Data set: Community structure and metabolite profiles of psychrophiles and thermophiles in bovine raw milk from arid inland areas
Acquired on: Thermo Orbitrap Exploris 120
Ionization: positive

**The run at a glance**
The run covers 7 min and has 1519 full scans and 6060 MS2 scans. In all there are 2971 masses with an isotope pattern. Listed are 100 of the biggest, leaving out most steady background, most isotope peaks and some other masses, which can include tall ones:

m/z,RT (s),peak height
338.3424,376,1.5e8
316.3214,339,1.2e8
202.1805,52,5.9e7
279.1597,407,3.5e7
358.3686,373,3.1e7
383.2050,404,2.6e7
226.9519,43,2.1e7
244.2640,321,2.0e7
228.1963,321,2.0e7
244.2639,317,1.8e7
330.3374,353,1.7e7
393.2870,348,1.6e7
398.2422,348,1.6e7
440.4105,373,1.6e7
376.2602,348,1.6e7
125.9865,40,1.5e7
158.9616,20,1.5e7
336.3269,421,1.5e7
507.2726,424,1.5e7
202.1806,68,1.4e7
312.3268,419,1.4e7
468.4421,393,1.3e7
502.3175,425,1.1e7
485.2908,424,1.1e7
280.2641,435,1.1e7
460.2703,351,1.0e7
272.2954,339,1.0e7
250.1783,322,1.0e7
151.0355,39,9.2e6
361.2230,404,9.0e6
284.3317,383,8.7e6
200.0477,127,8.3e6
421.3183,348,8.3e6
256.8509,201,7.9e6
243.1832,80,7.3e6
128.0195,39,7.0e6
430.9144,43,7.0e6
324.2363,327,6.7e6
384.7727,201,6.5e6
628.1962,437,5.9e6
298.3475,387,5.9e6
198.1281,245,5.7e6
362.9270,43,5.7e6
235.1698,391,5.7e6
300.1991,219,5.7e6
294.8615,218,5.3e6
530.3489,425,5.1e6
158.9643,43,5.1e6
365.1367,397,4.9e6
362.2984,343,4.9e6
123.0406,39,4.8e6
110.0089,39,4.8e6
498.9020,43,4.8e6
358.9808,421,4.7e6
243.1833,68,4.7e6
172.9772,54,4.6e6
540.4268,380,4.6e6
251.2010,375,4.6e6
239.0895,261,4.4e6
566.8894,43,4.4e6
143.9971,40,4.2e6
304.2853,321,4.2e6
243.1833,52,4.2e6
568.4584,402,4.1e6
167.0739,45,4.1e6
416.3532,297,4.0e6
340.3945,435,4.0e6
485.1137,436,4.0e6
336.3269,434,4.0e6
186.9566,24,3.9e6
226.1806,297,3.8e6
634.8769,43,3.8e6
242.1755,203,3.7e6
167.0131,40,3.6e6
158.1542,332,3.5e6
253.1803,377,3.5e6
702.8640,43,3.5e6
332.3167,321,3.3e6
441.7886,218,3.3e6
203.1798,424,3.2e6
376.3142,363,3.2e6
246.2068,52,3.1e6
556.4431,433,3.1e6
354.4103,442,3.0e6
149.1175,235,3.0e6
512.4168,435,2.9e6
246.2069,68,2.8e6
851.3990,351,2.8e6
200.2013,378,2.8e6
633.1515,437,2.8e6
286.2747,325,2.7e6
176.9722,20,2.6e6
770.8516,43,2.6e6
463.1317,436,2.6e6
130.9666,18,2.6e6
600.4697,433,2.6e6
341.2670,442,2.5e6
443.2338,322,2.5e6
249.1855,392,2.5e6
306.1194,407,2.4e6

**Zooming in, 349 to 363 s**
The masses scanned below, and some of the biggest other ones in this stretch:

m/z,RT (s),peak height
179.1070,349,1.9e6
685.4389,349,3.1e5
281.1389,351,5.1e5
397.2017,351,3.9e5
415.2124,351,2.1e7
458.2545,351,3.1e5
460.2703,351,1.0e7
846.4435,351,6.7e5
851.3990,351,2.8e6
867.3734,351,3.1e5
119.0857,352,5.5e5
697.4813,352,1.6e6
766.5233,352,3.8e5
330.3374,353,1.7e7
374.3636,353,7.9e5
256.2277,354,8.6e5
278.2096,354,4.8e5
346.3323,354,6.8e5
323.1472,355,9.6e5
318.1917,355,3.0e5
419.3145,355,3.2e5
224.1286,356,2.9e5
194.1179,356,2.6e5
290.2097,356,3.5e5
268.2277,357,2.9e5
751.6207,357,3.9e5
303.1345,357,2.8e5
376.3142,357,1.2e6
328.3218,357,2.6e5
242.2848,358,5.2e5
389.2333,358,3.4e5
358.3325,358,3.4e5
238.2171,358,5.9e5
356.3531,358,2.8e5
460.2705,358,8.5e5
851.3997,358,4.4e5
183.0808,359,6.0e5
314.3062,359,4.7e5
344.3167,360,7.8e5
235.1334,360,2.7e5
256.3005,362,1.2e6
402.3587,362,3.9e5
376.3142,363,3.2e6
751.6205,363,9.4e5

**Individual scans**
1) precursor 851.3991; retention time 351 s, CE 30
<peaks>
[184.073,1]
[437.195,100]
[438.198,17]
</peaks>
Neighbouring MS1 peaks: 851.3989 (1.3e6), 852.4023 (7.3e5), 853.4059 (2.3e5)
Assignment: Ion formula probably C48H60NaO12+. (p = 0.73).
Peak assignments:
437.195 C24H30NaO6+

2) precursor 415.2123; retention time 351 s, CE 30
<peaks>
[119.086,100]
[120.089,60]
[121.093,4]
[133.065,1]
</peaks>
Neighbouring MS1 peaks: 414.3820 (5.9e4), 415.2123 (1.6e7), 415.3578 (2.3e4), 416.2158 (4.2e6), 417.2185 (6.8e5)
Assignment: Composition C24H31O6+; not identified further. (p = 0.93).
Structure candidates for C24H30O6 [M+H]+, most likely first:
0.10 Austinoneol, C=C1C2(C)CC3=C(C)C4(C=CC(=O)OC4(C)C)CCC3(C)C1(C(=O)OC)C(=O)C2O
0.90 none of these
Peak assignments:
119.086 C9H11+

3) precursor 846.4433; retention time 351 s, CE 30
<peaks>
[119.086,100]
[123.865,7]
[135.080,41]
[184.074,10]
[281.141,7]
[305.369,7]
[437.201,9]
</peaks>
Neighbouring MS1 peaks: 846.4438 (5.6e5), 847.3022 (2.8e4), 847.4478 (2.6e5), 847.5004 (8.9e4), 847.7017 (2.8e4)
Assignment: Comes out with scan 1, and the two masses fit one molecule, C48H60O12, as [M+Na]+ there and [M+NH4]+ here. So this ion is probably C48H64NO12+.
Peak assignments:
119.086 C9H11+
135.080 C9H11O+

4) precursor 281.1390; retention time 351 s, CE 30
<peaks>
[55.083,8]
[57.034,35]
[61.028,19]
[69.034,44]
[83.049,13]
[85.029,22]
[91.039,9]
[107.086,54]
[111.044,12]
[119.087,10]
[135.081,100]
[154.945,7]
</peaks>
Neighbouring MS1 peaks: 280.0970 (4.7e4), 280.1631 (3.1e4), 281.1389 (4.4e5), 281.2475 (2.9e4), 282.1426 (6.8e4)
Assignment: Composition C15H21O5+; not identified further. (p = 1.00).
Structure candidates for C15H22O6 [M+H-H2O]+, most likely first:
0.27 Cc1ccc(C2OC(CO)C(O)C(C(O)CO)O2)cc1C
0.09 Cc1ccc(C2OCC(O)C(C(O)C(O)CO)O2)cc1C
0.07 Cc1ccc(C2OCC(O)C(C(O)C(O)CO)O2)c(C)c1
0.57 none of these
Peak assignments:
57.034 C3H5O+
61.028 C2H5O2+
69.034 C4H5O+
83.049 C5H7O+
85.029 C4H5O2+
91.039 C3H7O3+
107.086 C8H11+
111.044 C6H7O2+
119.087 C9H11+
135.081 C9H11O+

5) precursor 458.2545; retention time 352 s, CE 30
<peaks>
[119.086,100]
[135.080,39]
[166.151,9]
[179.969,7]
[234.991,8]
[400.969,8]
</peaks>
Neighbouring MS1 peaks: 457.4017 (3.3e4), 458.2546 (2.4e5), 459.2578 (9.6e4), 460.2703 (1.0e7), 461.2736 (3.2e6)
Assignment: By mass alone: 135.080 C9H11O+, 119.086 C9H11+. No confident formula. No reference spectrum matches.

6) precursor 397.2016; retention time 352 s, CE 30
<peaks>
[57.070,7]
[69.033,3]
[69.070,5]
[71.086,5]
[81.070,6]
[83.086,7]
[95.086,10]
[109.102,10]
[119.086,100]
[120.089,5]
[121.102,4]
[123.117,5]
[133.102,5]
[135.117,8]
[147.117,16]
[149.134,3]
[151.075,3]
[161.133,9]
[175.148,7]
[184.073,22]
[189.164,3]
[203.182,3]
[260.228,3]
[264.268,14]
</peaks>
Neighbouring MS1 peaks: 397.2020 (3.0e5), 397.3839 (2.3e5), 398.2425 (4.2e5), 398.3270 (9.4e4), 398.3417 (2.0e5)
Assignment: Composition C24H29O5+; not identified further. Another ion of the same compound would help confirm this. (p = 0.92).
Peak assignments:
57.070 C4H9+
69.070 C5H9+
71.086 C5H11+
81.070 C6H9+
83.086 C6H11+
95.086 C7H11+
109.102 C8H13+
119.086 C9H11+
123.117 C9H15+
133.102 C10H13+
135.117 C10H15+
147.117 C11H15+
161.133 C12H17+
175.148 C13H19+

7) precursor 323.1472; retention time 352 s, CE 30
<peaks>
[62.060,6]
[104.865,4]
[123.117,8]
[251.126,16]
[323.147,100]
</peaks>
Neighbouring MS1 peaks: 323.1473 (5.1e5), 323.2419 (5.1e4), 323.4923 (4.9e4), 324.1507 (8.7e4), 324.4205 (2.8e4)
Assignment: Ion formula probably C15H24NaO6+. (p = 0.58).
Structure candidates for C15H24O6 [M+Na]+, most likely first:
0.12 2-[2-(2-prop-2-enoyloxypropoxy)propoxy]propyl prop-2-enoate, C=CC(=O)OCC(C)OCC(C)OCC(C)OC(=O)C=C
0.88 none of these
Peak assignments:
123.117 C9H15+
251.126 C12H20NaO4+ (C3H4O2 lost)
323.147 C15H24NaO6+ (precursor)

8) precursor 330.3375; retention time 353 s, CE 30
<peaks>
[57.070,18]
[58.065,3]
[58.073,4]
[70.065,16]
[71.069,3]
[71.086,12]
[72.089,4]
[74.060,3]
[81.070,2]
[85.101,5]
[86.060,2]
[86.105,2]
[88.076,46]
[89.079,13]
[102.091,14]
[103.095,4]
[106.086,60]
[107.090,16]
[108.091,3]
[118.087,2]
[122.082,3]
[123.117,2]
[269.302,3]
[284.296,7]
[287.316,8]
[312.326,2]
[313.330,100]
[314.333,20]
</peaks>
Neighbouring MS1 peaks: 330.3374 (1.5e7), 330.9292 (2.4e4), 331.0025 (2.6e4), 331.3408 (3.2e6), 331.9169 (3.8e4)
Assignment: Composition C20H44NO2+; not identified further. (p = 0.97). Class: Fatty Acyls. May be an in-source fragment.
Peak assignments:
57.070 C4H9+
71.086 C5H11+
85.101 C6H13+
284.296 C18H38NO+ (C2H6O lost)

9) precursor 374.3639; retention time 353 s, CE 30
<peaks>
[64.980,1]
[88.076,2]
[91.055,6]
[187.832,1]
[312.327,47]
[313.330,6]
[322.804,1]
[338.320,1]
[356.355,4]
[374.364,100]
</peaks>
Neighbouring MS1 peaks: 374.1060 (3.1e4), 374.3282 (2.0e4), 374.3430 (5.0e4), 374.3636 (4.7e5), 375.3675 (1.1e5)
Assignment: [M+H]+ of C22H47NO3; a weak lead is 2-[hexadecyl-[2-(2-hydroxyethoxy)ethyl]amino]ethanol, CCCCCCCCCCCCCCCCN(CCO)CCOCCO or something close to it. (p = 0.67).
Peak assignments:
88.076 C4H10NO+
91.055 C7H7+
312.327 C20H42NO+ (C2H6O2 lost)
374.364 C22H48NO3+ (precursor)

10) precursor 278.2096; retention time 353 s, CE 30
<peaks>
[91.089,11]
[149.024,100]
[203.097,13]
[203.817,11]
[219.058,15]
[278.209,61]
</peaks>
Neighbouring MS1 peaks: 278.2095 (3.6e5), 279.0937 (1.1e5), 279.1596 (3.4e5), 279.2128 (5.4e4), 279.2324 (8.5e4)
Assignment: Composition C15H29NNaO2+; not identified further. Another ion of the same compound would help confirm this.

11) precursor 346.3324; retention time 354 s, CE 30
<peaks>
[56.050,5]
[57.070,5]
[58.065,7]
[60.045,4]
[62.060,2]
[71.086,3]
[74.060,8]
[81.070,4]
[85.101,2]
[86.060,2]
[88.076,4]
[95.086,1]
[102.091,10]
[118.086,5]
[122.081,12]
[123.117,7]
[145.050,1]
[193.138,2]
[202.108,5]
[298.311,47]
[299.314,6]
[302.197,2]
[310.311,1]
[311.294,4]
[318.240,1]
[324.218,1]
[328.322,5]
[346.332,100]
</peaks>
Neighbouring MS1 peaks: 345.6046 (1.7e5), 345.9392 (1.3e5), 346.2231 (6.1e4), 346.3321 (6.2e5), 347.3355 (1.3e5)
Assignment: [M+H]+ of C20H43NO3; a weak lead is N,N-bis(2-hydroxyethyl)hexadecan-1-amine oxide, CCCCCCCCCCCCCCCC[N+]([O-])(CCO)CCO or something close to it. (p = 0.58).
Peak assignments:
56.050 C3H6N+
57.070 C4H9+
58.065 C3H8N+
60.045 C2H6NO+
62.060 C2H8NO+
71.086 C5H11+
74.060 C3H8NO+
81.070 C6H9+
85.101 C6H13+
88.076 C4H10NO+
102.091 C5H12NO+
118.086 C5H12NO2+
122.081 C4H12NO3+
123.117 C9H15+
298.311 C19H40NO+ (CH4O2 lost)
311.294 C20H39O2+ (H2O + NH3 lost)
328.322 C20H42NO2+ (H2O lost)
346.332 C20H44NO3+ (precursor)

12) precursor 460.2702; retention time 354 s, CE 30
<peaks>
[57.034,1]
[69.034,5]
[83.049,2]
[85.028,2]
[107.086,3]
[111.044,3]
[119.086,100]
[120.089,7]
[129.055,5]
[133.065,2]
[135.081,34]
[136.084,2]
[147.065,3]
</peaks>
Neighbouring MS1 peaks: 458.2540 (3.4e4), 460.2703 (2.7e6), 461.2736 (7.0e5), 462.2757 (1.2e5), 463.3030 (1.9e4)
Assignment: The ion is best explained as C26H38NO6+.
Peak assignments:
69.034 C4H5O+
119.086 C9H11+
129.055 C6H9O3+
135.081 C9H11O+

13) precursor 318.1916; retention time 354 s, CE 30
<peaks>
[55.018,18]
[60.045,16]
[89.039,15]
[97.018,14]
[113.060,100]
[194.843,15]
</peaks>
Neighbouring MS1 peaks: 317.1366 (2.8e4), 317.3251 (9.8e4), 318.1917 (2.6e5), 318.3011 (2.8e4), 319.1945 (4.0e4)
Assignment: C15H28NO6+; most likely C15H24O6 as [M+NH4]+. No structure assigned. (p = 0.88).
Structure candidates for C15H24O6 [M+NH4]+, most likely first:
0.23 2-[2-(2-prop-2-enoyloxypropoxy)propoxy]propyl prop-2-enoate, C=CC(=O)OCC(C)OCC(C)OCC(C)OC(=O)C=C
0.17 C=CC(=O)OCC(C)OCC(C)OC(C)COC(=O)C=C
0.10 C=CC(=O)OC(C)COCC(C)OCC(C)OC(=O)C=C
0.04 3-[3-(3-prop-2-enoyloxypropoxy)propoxy]propyl prop-2-enoate, C=CC(=O)OCCCOCCCOCCCOC(=O)C=C
0.46 none of these
Peak assignments:
55.018 C3H3O+
89.039 C7H5+
113.060 C6H9O2+

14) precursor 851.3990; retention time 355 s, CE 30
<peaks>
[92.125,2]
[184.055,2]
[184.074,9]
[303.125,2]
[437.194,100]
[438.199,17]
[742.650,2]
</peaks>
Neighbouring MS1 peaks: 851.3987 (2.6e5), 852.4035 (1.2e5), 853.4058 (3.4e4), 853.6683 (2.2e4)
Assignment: Appears at about the same time as scan 2, and the two masses fit one molecule, C24H30O6, as [M+H]+ there and [2M+Na]+ here. That would make the ion C48H60NaO12+.
Peak assignments:
437.194 C24H30NaO6+

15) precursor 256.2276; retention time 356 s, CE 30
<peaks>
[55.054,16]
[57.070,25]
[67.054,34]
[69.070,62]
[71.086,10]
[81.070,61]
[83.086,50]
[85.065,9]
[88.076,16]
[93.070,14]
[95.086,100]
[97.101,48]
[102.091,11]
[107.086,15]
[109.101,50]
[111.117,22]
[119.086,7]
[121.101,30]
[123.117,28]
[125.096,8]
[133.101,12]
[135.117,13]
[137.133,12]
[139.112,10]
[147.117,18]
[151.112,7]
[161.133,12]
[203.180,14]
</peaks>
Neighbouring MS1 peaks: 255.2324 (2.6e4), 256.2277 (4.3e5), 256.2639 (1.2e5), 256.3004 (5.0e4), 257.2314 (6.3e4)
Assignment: Composition C15H30NO2+; not identified further. (p = 1.00).
Peak assignments:
55.054 C4H7+
57.070 C4H9+
67.054 C5H7+
69.070 C5H9+
71.086 C5H11+
81.070 C6H9+
83.086 C6H11+
85.065 C5H9O+
93.070 C7H9+
95.086 C7H11+
97.101 C7H13+
107.086 C8H11+
109.101 C8H13+
111.117 C8H15+
119.086 C9H11+
121.101 C9H13+
123.117 C9H15+
125.096 C8H13O+
133.101 C10H13+
135.117 C10H15+
137.133 C10H17+
139.112 C9H15O+
161.133 C12H17+
203.180 C15H23+ (2 H2O + NH3 lost)

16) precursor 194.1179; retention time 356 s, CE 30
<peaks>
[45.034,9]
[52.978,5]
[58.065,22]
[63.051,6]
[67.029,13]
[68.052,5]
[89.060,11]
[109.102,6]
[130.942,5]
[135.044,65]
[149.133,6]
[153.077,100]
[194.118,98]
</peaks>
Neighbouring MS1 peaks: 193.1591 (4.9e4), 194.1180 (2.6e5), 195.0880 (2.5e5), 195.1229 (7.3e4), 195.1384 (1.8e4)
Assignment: C11H16NO2+; most likely C11H16NO2 as [M]+. No structure assigned.

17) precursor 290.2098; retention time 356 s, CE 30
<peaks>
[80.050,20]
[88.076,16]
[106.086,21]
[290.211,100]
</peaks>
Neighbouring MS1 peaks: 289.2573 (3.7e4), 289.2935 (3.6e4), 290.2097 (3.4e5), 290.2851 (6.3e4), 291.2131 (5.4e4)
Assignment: Composition C16H29NNaO2+; not identified further. Another ion of the same compound would help confirm this. (p = 0.98).
Peak assignments:
80.050 C5H6N+
88.076 C4H10NO+
106.086 C4H12NO2+
290.211 C16H29NNaO2+ (precursor)

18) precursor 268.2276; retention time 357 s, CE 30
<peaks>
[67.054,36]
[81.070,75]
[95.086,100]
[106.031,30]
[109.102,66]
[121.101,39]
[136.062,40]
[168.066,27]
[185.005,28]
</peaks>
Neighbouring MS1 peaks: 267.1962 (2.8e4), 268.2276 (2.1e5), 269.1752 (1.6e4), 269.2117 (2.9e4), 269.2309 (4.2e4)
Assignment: Composition C16H30NO2+; not identified further. (p = 1.00).
Peak assignments:
67.054 C5H7+
81.070 C6H9+
95.086 C7H11+
109.102 C8H13+
121.101 C9H13+

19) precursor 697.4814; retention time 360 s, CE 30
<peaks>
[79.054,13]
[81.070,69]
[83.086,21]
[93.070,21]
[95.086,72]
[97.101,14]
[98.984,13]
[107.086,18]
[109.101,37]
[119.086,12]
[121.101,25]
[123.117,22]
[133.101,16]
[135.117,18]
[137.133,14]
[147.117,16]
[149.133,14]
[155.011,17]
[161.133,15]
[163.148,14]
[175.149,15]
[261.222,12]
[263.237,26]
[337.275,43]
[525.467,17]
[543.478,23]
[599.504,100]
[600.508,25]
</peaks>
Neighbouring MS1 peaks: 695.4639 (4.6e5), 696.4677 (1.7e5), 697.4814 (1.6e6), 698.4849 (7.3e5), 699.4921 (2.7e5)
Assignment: A weak lead: PA 36:4, C39H69O8P, [M+H]+. (p = 0.56).
Peak assignments:
79.054 C6H7+
81.070 C6H9+
83.086 C6H11+
93.070 C7H9+
95.086 C7H11+
97.101 C7H13+
98.984 H4O4P+
107.086 C8H11+
109.101 C8H13+
119.086 C9H11+
121.101 C9H13+
123.117 C9H15+
133.101 C10H13+
135.117 C10H15+
137.133 C10H17+
147.117 C11H15+
149.133 C11H17+
155.011 C3H8O5P+
161.133 C12H17+
163.148 C12H19+
175.149 C13H19+
261.222 C18H29O+
263.237 C18H31O+
337.275 C21H37O3+
525.467 C36H61O2+
543.478 C36H63O3+
599.504 C39H67O4+ (H3PO4 lost)

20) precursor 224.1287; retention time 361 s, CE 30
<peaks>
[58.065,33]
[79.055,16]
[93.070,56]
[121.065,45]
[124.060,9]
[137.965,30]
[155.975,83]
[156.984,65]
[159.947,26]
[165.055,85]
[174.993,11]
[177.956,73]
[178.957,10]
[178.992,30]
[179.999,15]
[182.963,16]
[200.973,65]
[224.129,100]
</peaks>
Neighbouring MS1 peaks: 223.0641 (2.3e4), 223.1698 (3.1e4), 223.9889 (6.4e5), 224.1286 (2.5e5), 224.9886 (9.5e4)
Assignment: Ion formula probably C12H18NO3+. Some main peaks are unassigned, so the spectrum may be mixed. The spectrum may be mixed.

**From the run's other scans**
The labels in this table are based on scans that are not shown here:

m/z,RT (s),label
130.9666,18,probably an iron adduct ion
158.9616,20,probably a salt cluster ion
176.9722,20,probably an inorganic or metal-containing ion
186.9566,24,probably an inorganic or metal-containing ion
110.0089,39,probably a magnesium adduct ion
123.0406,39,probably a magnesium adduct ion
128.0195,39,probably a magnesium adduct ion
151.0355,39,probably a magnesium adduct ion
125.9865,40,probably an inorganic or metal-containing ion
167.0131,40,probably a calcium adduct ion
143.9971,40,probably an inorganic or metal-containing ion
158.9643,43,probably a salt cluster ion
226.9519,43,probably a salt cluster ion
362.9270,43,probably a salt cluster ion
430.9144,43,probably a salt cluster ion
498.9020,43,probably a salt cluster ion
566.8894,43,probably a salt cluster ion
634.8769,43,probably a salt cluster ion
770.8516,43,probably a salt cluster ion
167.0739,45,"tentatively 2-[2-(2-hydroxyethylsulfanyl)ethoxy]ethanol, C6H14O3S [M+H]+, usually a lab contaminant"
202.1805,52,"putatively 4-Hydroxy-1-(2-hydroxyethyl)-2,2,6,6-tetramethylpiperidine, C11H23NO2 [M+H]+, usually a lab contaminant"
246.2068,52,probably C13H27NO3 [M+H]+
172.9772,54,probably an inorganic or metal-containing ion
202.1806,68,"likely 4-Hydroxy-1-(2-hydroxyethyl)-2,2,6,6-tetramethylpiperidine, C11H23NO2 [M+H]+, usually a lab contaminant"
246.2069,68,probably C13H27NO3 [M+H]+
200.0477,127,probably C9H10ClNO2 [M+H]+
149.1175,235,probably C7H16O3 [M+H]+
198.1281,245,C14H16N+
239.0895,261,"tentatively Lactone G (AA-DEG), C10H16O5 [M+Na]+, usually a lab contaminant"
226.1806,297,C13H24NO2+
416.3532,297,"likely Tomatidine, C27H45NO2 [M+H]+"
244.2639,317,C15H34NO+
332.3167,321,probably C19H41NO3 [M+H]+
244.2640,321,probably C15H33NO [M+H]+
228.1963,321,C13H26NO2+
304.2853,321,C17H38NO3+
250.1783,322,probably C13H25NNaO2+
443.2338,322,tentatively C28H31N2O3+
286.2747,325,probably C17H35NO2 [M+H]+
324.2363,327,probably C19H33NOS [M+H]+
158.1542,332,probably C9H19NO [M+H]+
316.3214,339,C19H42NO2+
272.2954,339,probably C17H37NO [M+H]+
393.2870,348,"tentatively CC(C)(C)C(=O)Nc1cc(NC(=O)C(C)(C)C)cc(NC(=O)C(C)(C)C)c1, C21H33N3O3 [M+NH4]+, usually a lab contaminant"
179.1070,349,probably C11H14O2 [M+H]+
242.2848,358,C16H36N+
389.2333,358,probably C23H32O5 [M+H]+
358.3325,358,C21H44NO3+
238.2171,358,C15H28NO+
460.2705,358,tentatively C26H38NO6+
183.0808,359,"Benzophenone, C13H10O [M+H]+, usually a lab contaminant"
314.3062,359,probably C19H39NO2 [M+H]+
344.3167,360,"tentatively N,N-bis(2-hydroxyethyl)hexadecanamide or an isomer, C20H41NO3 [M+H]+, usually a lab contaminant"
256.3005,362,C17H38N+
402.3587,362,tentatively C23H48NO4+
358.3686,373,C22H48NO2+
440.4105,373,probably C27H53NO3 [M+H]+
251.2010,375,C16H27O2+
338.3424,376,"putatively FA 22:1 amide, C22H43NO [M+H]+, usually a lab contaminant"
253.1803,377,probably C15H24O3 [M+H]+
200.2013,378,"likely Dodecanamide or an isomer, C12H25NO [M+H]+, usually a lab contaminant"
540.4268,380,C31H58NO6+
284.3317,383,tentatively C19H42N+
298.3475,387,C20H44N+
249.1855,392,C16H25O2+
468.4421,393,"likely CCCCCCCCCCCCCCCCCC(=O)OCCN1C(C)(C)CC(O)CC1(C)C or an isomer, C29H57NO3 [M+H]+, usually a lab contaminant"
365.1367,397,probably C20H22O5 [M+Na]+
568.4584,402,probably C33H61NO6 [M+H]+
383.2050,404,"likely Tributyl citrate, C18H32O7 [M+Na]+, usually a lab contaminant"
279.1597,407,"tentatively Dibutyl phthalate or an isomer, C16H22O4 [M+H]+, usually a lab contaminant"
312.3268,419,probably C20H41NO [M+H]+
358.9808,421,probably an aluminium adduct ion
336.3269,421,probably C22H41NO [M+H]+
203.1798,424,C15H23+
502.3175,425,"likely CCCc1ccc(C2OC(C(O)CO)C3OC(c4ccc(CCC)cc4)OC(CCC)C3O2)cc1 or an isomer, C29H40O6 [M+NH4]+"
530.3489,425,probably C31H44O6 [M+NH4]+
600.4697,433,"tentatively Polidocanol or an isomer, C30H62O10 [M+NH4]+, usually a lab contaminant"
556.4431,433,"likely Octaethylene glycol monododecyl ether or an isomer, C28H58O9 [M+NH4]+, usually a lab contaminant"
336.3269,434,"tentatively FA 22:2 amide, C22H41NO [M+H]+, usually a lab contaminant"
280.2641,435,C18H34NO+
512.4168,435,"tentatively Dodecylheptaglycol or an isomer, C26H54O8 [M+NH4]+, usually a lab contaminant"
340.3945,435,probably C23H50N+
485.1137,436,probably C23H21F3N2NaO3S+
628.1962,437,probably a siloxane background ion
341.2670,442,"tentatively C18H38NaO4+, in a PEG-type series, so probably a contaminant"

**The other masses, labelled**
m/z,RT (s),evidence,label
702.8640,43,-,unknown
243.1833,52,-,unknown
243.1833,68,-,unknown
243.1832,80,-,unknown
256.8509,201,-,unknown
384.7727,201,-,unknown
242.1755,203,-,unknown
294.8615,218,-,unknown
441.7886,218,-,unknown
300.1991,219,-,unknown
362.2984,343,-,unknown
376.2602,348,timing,"probably [M+H]+ of the molecule that gives 393.2870 (C21H33N3O3), usually a lab contaminant"
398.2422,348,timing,"probably [M+Na]+ of the molecule that gives 393.2870 (C21H33N3O3), usually a lab contaminant"
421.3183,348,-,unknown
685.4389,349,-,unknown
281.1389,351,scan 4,C15H21O5+
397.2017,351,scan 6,probably C24H29O5+
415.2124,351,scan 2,"C24H31O6+, which with 851.3990, 846.4435, 867.3734 and 119.0857 fits [M+H]+ of C24H30O6"
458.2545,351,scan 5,unknown
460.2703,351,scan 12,C26H38NO6+
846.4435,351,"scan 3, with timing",probably [2M+NH4]+ of the molecule that gives 415.2124 (C24H30O6)
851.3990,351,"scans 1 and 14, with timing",probably [2M+Na]+ of the molecule that gives 415.2124 (C24H30O6)
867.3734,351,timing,probably [2M+K]+ of the molecule that gives 415.2124 (C24H30O6)
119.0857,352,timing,probably an in-source fragment of the molecule that gives 415.2124 (C24H30O6)
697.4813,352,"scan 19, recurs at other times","tentatively PA 36:4, C39H69O8P [M+H]+ (perhaps background, or a peak's tail)"
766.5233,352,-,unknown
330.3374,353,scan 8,C20H44NO2+
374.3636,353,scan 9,"tentatively 2-[hexadecyl-[2-(2-hydroxyethoxy)ethyl]amino]ethanol or an isomer, C22H47NO3 [M+H]+, usually a lab contaminant"
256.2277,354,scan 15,C15H30NO2+
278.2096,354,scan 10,probably C15H29NNaO2+
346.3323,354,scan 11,"tentatively N,N-bis(2-hydroxyethyl)hexadecan-1-amine oxide or an isomer, C20H43NO3 [M+H]+, usually a lab contaminant"
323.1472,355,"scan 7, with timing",probably [M+Na]+ of the molecule that gives 318.1917 (C15H24O6)
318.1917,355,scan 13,probably C15H24O6 [M+NH4]+
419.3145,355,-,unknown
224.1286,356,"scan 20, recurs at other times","tentatively C12H18NO3+ (the spectrum may be mixed) (perhaps background, or a peak's tail)"
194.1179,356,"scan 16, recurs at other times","probably C11H16NO2 [M]+ (perhaps background, or a peak's tail)"
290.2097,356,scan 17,probably C16H29NNaO2+
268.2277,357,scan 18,C16H30NO2+
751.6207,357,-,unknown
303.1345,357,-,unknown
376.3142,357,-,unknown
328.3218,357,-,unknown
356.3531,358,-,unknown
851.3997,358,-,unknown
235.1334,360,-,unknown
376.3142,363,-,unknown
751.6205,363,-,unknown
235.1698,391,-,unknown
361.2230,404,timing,"probably [M+H]+ of the molecule that gives 383.2050 (likely Tributyl citrate), usually a lab contaminant"
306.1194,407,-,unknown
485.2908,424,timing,probably [M+H]+ of the molecule that gives 502.3175 (C29H40O6)
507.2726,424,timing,probably [M+Na]+ of the molecule that gives 502.3175 (C29H40O6)
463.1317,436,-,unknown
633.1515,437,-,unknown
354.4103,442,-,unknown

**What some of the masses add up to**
- At 348 s, 3 masses probably come from one molecule, tentatively CC(C)(C)C(=O)Nc1cc(NC(=O)C(C)(C)C)cc(NC(=O)C(C)(C)C)c1 (C21H33N3O3), usually a lab contaminant: 393.2870 [M+NH4]+, 376.2602 [M+H]+ and 398.2422 [M+Na]+.
- At 351 s, 5 masses probably come from one molecule, C24H30O6: 415.2124 [M+H]+, 851.3990 [2M+Na]+, 846.4435 [2M+NH4]+, 867.3734 [2M+K]+ and 119.0857 fragment.
- At 355 s, 2 masses probably come from one molecule, C15H24O6: 318.1917 [M+NH4]+ and 323.1472 [M+Na]+.
- At 404 s, 2 masses probably come from one molecule, likely Tributyl citrate (C18H32O7), usually a lab contaminant: 383.2050 [M+Na]+ and 361.2230 [M+H]+.
- At 425 s, 3 masses probably come from one molecule, likely CCCc1ccc(C2OC(C(O)CO)C3OC(c4ccc(CCC)cc4)OC(CCC)C3O2)cc1 or an isomer (C29H40O6): 502.3175 [M+NH4]+, 485.2908 [M+H]+ and 507.2726 [M+Na]+.